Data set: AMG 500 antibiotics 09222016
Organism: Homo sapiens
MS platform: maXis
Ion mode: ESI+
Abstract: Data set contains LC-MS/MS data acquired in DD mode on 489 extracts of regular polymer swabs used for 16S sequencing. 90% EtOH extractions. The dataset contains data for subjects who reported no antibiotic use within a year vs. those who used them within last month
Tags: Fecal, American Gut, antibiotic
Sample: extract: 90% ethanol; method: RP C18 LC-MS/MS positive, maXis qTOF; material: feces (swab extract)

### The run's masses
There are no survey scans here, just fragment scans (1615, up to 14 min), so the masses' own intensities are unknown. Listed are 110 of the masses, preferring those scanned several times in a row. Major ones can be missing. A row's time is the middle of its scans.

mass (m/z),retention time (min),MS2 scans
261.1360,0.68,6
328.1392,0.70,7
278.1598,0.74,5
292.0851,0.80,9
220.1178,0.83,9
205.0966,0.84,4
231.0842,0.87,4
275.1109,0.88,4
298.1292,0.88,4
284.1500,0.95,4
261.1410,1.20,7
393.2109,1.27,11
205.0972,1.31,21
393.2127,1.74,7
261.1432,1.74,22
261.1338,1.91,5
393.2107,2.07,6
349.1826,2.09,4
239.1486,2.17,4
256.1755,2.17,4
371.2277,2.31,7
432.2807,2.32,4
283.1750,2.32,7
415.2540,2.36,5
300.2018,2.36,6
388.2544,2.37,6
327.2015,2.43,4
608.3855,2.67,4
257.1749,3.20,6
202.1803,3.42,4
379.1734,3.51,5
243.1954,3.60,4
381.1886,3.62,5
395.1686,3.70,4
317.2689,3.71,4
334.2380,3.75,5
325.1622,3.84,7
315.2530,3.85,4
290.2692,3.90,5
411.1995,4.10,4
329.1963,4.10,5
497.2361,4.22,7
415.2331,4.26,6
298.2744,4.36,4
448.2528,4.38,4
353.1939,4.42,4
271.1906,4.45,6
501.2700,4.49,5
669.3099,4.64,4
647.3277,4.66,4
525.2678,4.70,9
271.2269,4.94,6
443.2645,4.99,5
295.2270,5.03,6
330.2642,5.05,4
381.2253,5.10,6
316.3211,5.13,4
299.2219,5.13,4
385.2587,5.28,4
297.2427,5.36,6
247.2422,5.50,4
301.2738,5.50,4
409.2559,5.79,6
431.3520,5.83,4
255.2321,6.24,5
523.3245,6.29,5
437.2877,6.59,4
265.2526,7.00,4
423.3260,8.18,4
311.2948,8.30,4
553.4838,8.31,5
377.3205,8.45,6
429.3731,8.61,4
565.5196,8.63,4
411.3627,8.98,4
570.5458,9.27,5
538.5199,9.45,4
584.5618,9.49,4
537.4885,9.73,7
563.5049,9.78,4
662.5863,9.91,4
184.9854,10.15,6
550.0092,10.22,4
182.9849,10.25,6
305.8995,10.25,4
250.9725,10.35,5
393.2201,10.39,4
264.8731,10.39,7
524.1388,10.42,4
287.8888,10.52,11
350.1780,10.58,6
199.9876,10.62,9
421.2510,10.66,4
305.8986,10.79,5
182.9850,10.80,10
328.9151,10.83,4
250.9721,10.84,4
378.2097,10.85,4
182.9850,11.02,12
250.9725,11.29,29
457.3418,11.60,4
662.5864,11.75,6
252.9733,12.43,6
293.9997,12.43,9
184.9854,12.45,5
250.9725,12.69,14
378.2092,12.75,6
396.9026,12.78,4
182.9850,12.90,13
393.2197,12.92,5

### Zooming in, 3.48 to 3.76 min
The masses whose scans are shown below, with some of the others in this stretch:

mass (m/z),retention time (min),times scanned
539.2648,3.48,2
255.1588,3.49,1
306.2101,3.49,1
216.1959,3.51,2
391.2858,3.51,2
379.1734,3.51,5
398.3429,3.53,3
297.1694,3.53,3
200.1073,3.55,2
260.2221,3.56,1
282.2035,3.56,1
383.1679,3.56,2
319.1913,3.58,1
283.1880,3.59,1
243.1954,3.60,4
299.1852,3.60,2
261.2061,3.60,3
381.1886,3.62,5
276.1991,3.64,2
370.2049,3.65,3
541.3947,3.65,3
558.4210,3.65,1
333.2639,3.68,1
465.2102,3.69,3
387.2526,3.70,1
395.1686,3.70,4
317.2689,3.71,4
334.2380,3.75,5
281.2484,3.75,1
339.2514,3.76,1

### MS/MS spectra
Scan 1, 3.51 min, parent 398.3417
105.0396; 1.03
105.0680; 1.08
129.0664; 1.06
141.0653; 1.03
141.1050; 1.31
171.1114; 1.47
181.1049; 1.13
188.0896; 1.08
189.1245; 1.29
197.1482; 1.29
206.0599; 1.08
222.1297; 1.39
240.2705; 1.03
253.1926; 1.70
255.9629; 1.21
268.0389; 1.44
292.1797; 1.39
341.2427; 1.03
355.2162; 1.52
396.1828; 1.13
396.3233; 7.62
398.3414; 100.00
Best ion formula, uncertain: C27H44NO+.

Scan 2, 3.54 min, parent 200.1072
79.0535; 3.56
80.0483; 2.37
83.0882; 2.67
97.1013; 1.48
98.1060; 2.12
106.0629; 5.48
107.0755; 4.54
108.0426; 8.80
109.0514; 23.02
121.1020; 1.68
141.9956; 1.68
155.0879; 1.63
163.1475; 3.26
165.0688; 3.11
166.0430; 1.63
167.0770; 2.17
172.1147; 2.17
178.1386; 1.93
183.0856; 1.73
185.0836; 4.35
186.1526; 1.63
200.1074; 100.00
C13H14NO+; most likely C13H13NO as [M+H]+. No structure assigned.
Annotated peaks: 79.0535 C6H7+; 80.0483 C5H6N+; 109.0514 C6H7NO+•; 165.0688 C13H9+ loss of H2O + NH3; 185.0836 C12H11NO+•; 200.1074 precursor
Chance of each structure for C13H13NO [M+H]+: p-(p-Toluidino)phenol, Cc1ccc(Nc2ccc(O)cc2)cc1 (0.23); 4-(3-methylanilino)phenol, Cc1cccc(Nc2ccc(O)cc2)c1 (0.06); 3-(4-methylanilino)phenol, Cc1ccc(Nc2cccc(O)c2)cc1 (0.03); something else (0.68)

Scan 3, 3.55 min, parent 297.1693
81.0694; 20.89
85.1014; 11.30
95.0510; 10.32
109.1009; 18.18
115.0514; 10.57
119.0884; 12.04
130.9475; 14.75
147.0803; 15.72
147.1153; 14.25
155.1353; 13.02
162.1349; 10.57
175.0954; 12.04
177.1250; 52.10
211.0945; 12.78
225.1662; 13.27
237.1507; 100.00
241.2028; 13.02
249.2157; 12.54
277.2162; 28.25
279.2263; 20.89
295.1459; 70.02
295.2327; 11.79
Best ion formula, uncertain: C16H25O5+. A better scan would help confirm this. Some main peaks are unassigned, so the spectrum may be mixed.

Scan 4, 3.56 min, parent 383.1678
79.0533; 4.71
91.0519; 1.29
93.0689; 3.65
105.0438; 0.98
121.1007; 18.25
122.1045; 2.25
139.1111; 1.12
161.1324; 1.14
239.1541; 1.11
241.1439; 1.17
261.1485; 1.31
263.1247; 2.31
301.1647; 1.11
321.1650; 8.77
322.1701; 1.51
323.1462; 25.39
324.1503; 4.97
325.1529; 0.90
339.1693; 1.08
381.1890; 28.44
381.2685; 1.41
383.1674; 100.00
C17H28NaO8+; most likely C17H28O8 as [M+Na]+. No structure assigned.
Annotated peaks: 79.0533 C6H7+; 93.0689 C7H9+; 121.1007 C9H13+; 261.1485 C16H21O3+; 263.1247 C13H20NaO4+; 323.1462 C15H24NaO6+ loss of C2H4O2; 383.1674 precursor
Chance of each structure for C17H28O8 [M+Na]+: 4,6,8-triacetyloxynonan-2-yl acetate, CC(=O)OC(C)CC(CC(CC(C)OC(C)=O)OC(C)=O)OC(C)=O (0.25); [5-acetyloxy-3,3-bis(2-acetyloxyethyl)pentyl] acetate, CC(=O)OCCC(CCOC(C)=O)(CCOC(C)=O)CCOC(C)=O (0.23); [(2R,3R,4R,5S)-3,4,5-triacetyloxynonan-2-yl] acetate, CCCCC(OC(C)=O)C(OC(C)=O)C(OC(C)=O)C(C)OC(C)=O (0.08); something else (0.44)

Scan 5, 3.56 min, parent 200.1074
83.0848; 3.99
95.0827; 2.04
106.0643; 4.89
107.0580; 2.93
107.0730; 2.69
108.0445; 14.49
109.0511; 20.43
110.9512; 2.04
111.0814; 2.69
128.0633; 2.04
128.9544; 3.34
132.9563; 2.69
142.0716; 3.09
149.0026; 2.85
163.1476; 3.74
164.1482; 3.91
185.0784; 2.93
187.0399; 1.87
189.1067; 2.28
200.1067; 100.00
C13H14NO+; most likely C13H13NO as [M+H]+. No structure assigned.
Annotated peaks: 106.0643 C7H8N+ loss of C6H6O; 107.0730 C7H9N+•; 108.0445 C6H6NO+ loss of C7H8; 109.0511 C6H7NO+•; 200.1067 precursor
Chance of each structure for C13H13NO [M+H]+: p-(p-Toluidino)phenol, Cc1ccc(Nc2ccc(O)cc2)cc1 (0.10); 4-(3-methylanilino)phenol, Cc1cccc(Nc2ccc(O)cc2)c1 (0.05); something else (0.85)

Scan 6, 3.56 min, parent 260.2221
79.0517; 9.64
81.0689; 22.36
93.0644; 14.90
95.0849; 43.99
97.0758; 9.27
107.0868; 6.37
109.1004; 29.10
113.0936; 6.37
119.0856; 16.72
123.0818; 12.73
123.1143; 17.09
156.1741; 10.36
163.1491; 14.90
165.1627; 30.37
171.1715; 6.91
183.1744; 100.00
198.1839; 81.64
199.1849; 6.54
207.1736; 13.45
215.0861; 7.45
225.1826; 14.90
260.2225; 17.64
Ion formula C14H30NO3+; adduct and structure open.
Annotated peaks: 81.0689 C6H9+; 95.0849 C7H11+; 109.1004 C8H13+; 119.0856 C9H11+; 156.1741 C10H22N+; 165.1627 C12H21+; 183.1744 C12H23O+ loss of C2H7NO2; 198.1839 C12H24NO+ loss of C2H6O2; 207.1736 C14H23O+ loss of 2 H2O + NH3; 260.2225 precursor

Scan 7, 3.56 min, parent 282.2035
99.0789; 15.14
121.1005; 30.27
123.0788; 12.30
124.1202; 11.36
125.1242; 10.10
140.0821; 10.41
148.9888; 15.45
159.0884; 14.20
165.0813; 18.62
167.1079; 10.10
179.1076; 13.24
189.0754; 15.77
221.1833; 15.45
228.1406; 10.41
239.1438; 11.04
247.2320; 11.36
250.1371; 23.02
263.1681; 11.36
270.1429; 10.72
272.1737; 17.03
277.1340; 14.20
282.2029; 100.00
Best ion formula, uncertain: C14H29NNaO3+. Another ion of the same compound would help confirm this.

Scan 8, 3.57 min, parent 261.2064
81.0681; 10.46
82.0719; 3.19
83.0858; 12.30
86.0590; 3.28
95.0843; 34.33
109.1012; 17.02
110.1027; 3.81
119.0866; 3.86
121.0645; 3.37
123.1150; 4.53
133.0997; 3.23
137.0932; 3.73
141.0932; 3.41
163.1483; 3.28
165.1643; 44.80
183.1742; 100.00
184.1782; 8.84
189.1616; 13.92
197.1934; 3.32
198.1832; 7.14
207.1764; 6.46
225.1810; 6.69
Ion formula C14H29O4+; adduct and structure open. Another ion of the same compound would help confirm this.
Annotated peaks: 83.0858 C6H11+; 95.0843 C7H11+; 109.1012 C8H13+; 183.1742 C12H23O+ loss of C2H6O3

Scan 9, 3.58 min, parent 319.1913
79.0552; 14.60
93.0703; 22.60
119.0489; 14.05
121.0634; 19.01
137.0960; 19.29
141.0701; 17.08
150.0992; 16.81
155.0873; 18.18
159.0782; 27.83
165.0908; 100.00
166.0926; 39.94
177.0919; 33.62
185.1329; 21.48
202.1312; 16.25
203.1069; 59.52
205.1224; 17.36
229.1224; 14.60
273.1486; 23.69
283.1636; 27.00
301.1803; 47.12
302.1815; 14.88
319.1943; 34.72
Precursor loses H2O to 301.1803, C2H6O to 273.1486. By mass alone: 165.0908 C10H13O2+, 137.0960 C9H13O+.

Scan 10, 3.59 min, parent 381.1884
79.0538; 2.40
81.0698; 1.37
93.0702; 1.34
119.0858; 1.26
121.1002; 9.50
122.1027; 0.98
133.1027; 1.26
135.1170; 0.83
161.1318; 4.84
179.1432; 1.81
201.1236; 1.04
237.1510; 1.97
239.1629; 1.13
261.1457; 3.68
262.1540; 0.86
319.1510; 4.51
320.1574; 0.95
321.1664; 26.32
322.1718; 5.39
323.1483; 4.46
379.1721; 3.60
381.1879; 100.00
C18H30NaO7+; most likely C18H30O7 as [M+Na]+. No structure assigned.
Annotated peaks: 79.0538 C6H7+; 81.0698 C6H9+; 93.0702 C7H9+; 119.0858 C9H11+; 121.1002 C9H13+; 161.1318 C12H17+; 179.1432 C12H19O+; 239.1629 C14H23O3+; 261.1457 C14H22NaO3+; 319.1510 C16H24NaO5+ loss of C2H6O2; 321.1664 C16H26NaO5+ loss of C2H4O2; 381.1879 precursor

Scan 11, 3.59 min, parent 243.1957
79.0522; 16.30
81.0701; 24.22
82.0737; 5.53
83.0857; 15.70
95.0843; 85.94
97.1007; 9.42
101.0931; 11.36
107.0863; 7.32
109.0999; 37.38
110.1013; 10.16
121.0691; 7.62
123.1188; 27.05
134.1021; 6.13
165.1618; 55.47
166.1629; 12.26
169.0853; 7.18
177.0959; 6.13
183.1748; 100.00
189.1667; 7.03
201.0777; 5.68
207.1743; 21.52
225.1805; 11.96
Ion formula C14H27O3+; adduct and structure open. A better scan would help confirm this.

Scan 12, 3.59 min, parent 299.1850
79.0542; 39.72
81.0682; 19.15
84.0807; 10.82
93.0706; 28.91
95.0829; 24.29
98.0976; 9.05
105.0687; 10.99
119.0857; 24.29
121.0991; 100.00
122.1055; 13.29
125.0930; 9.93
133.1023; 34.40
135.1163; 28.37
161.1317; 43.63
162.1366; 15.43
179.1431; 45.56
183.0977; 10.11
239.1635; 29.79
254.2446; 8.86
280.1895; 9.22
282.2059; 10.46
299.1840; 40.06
Precursor loses C2H4O2 to 239.1635. By mass alone: 161.1317 C12H17+, 135.1163 C10H15+, 84.0807 C5H10N+, 79.0542 C6H7+.

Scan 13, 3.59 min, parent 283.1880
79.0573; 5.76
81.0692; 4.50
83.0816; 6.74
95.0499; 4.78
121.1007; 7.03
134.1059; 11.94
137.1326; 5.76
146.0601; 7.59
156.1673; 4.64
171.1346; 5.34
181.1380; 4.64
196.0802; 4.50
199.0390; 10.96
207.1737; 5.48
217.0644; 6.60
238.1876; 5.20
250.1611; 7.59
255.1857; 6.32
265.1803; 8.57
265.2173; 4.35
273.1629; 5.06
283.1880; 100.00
Ion formula C14H28NaO4+; adduct and structure open. Another ion of the same compound would help confirm this.

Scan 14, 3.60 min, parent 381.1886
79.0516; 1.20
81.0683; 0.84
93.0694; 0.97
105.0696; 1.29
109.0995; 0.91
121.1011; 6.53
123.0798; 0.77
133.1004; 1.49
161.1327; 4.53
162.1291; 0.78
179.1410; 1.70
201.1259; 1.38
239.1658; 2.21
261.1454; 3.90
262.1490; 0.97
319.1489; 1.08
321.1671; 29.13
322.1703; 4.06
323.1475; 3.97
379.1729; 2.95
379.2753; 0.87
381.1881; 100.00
C18H30NaO7+; most likely C18H30O7 as [M+Na]+. No structure assigned.
Annotated peaks: 105.0696 C8H9+; 121.1011 C9H13+; 133.1004 C10H13+; 161.1327 C12H17+; 179.1410 C10H20NaO+; 201.1259 C14H17O+; 261.1454 C14H22NaO3+; 321.1671 C16H26NaO5+ loss of C2H4O2; 381.1881 precursor

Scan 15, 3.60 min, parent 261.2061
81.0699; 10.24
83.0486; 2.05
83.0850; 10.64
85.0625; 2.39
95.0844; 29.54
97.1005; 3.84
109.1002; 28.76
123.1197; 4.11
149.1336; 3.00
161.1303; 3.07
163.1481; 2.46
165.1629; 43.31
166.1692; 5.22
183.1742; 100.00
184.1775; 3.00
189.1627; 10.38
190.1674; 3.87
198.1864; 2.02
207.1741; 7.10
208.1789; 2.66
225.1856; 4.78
C14H29O4+; most likely C14H28O4 as [M+H]+. No structure assigned.
Annotated peaks: 81.0699 C6H9+; 83.0850 C6H11+; 95.0844 C7H11+; 109.1002 C8H13+; 165.1629 C12H21+; 183.1742 C12H23O+ loss of C2H6O3; 189.1627 C14H21+; 207.1741 C14H23O+ loss of 3 H2O
Chance of each structure for C14H28O4 [M+H]+: 3,11-dihydroxy-6,8-dimethyldodecanoic acid, CC(O)CCC(C)CC(C)CCC(O)CC(=O)O (0.17); 3,14-dihydroxymyristic acid, O=C(O)CC(O)CCCCCCCCCCCO (0.07); CCCCCCCCCC(O)CC(O)CC(=O)O (in silico) (0.06); Ipurolic acid, CCCC(O)CCCCCCCC(O)CC(=O)O (0.04); 3,5-dihydroxy-6,8,8-trimethylundecanoic acid, CCCC(C)(C)CC(C)C(O)CC(O)CC(=O)O (0.03); something else (0.63)

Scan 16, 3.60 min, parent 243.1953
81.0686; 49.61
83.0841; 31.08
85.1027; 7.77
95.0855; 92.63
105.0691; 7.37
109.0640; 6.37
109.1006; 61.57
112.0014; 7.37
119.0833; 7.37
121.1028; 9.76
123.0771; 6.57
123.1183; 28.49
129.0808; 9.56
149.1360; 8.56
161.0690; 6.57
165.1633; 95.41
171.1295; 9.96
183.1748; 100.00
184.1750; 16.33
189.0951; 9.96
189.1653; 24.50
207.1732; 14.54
Elutes with scan 15, and together they fit one molecule, C14H28O4, as [M+H]+ there and [M+H-H2O]+ here. The ion is then C14H27O3+.
Annotated peaks: 81.0686 C6H9+; 95.0855 C7H11+; 105.0691 C8H9+; 109.0640 C7H9O+; 109.1006 C8H13+; 165.1633 C12H21+ loss of C2H6O3; 207.1732 C14H23O+ loss of 2 H2O

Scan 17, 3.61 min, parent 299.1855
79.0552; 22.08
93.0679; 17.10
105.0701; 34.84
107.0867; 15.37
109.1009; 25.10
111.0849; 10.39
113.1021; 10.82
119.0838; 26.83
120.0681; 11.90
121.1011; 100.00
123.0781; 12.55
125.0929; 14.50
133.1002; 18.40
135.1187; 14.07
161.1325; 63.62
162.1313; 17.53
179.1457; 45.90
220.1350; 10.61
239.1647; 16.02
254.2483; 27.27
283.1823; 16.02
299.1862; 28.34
Ion formula C16H27O5+; adduct and structure open.

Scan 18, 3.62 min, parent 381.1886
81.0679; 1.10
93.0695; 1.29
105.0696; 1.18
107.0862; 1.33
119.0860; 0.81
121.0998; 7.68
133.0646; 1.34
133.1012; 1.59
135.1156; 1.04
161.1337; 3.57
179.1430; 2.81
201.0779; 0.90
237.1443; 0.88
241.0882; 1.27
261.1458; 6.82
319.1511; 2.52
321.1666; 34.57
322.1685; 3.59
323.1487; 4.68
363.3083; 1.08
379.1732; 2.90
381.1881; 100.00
C18H30NaO7+; most likely C18H30O7 as [M+Na]+. No structure assigned.
Annotated peaks: 121.0998 C9H13+; 133.1012 C10H13+; 179.1430 C12H19O+; 261.1458 C14H22NaO3+; 319.1511 C16H24NaO5+ loss of C2H6O2; 321.1666 C16H26NaO5+ loss of C2H4O2; 381.1881 precursor

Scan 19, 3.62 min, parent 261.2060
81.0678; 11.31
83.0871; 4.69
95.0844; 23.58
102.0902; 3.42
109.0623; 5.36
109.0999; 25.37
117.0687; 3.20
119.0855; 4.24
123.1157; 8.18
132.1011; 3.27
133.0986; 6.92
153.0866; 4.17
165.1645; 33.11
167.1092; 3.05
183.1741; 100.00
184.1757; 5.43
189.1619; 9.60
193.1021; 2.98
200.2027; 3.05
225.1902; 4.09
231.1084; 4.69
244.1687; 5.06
Ion formula C14H29O4+; adduct and structure open. Another ion of the same compound would help confirm this.
Annotated peaks: 95.0844 C7H11+; 109.0999 C8H13+; 119.0855 C9H11+; 123.1157 C9H15+; 183.1741 C12H23O+ loss of C2H6O3

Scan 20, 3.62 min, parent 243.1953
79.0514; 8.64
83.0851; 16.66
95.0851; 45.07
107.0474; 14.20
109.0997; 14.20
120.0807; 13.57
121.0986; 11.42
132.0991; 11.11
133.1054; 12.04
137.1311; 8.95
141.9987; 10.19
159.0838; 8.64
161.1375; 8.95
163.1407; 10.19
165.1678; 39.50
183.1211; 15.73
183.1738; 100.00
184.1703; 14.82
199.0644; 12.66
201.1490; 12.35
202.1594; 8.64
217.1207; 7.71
Comes out with scan 15, and the two masses fit one molecule, C14H28O4, as [M+H]+ there and [M+H-H2O]+ here. Without that clue: Precursor loses C2H4O2 to 183.1738. By mass alone: 95.0851 C7H11+, 83.0851 C6H11+.

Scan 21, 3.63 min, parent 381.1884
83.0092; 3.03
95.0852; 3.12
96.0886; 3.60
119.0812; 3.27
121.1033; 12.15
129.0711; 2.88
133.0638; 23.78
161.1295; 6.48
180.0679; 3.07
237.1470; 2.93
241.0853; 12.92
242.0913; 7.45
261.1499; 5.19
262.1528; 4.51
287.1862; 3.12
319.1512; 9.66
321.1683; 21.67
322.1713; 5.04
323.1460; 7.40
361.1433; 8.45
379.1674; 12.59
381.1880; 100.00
Best ion formula, uncertain: C18H30NaO7+.

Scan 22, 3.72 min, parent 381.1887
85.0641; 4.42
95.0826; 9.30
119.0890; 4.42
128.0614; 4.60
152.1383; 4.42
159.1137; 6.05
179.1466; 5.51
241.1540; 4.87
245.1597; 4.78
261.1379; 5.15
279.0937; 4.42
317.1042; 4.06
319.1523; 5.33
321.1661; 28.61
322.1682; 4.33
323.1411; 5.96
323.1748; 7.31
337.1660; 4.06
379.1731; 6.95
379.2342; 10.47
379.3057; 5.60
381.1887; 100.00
Best ion formula, uncertain: C18H30NaO7+.

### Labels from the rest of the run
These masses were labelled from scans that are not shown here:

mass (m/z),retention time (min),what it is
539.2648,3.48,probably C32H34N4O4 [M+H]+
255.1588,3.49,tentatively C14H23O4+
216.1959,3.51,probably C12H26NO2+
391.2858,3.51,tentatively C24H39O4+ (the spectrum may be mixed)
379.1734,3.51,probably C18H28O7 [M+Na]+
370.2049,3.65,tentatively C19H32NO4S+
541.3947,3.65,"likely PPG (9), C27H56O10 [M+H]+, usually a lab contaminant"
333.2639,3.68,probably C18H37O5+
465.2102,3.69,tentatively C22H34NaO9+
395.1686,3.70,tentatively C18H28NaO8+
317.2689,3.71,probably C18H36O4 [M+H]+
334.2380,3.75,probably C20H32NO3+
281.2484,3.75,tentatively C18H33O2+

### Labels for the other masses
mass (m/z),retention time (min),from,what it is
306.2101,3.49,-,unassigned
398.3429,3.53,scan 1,tentatively C27H44NO+
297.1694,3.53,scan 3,tentatively C16H25O5+ (the spectrum may be mixed)
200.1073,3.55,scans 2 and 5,probably C13H13NO [M+H]+
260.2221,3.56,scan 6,C14H30NO3+
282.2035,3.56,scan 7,tentatively C14H29NNaO3+
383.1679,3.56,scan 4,probably C17H28O8 [M+Na]+
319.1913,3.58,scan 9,unassigned
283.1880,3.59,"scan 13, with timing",probably [M+Na]+ of the molecule that gives 261.2061 (C14H28O4)
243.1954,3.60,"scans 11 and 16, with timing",probably [M+H-H2O]+ of the molecule that gives 261.2061 (C14H28O4)
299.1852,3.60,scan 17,probably C16H27O5+
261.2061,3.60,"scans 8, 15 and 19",probably C14H28O4 [M+H]+
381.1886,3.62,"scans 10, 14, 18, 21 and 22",probably C18H30O7 [M+Na]+
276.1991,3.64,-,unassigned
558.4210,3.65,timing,"probably [M+NH4]+ of the molecule that gives 541.3947 (likely PPG (9)), usually a lab contaminant"
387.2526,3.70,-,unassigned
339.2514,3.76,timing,probably [M+Na]+ of the molecule that gives 317.2689 (C18H36O4)

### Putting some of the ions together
- At 3.60 min, 3 masses probably come from one molecule, C14H28O4: 261.2061 [M+H]+, 283.1880 [M+Na]+ and 243.1954 [M+H-H2O]+.
- At 3.65 min, 2 masses probably come from one molecule, likely PPG (9) (C27H56O10), usually a lab contaminant: 541.3947 [M+H]+ and 558.4210 [M+NH4]+.
- At 3.71 min, 2 masses probably come from one molecule, C18H36O4: 317.2689 [M+H]+ and 339.2514 [M+Na]+.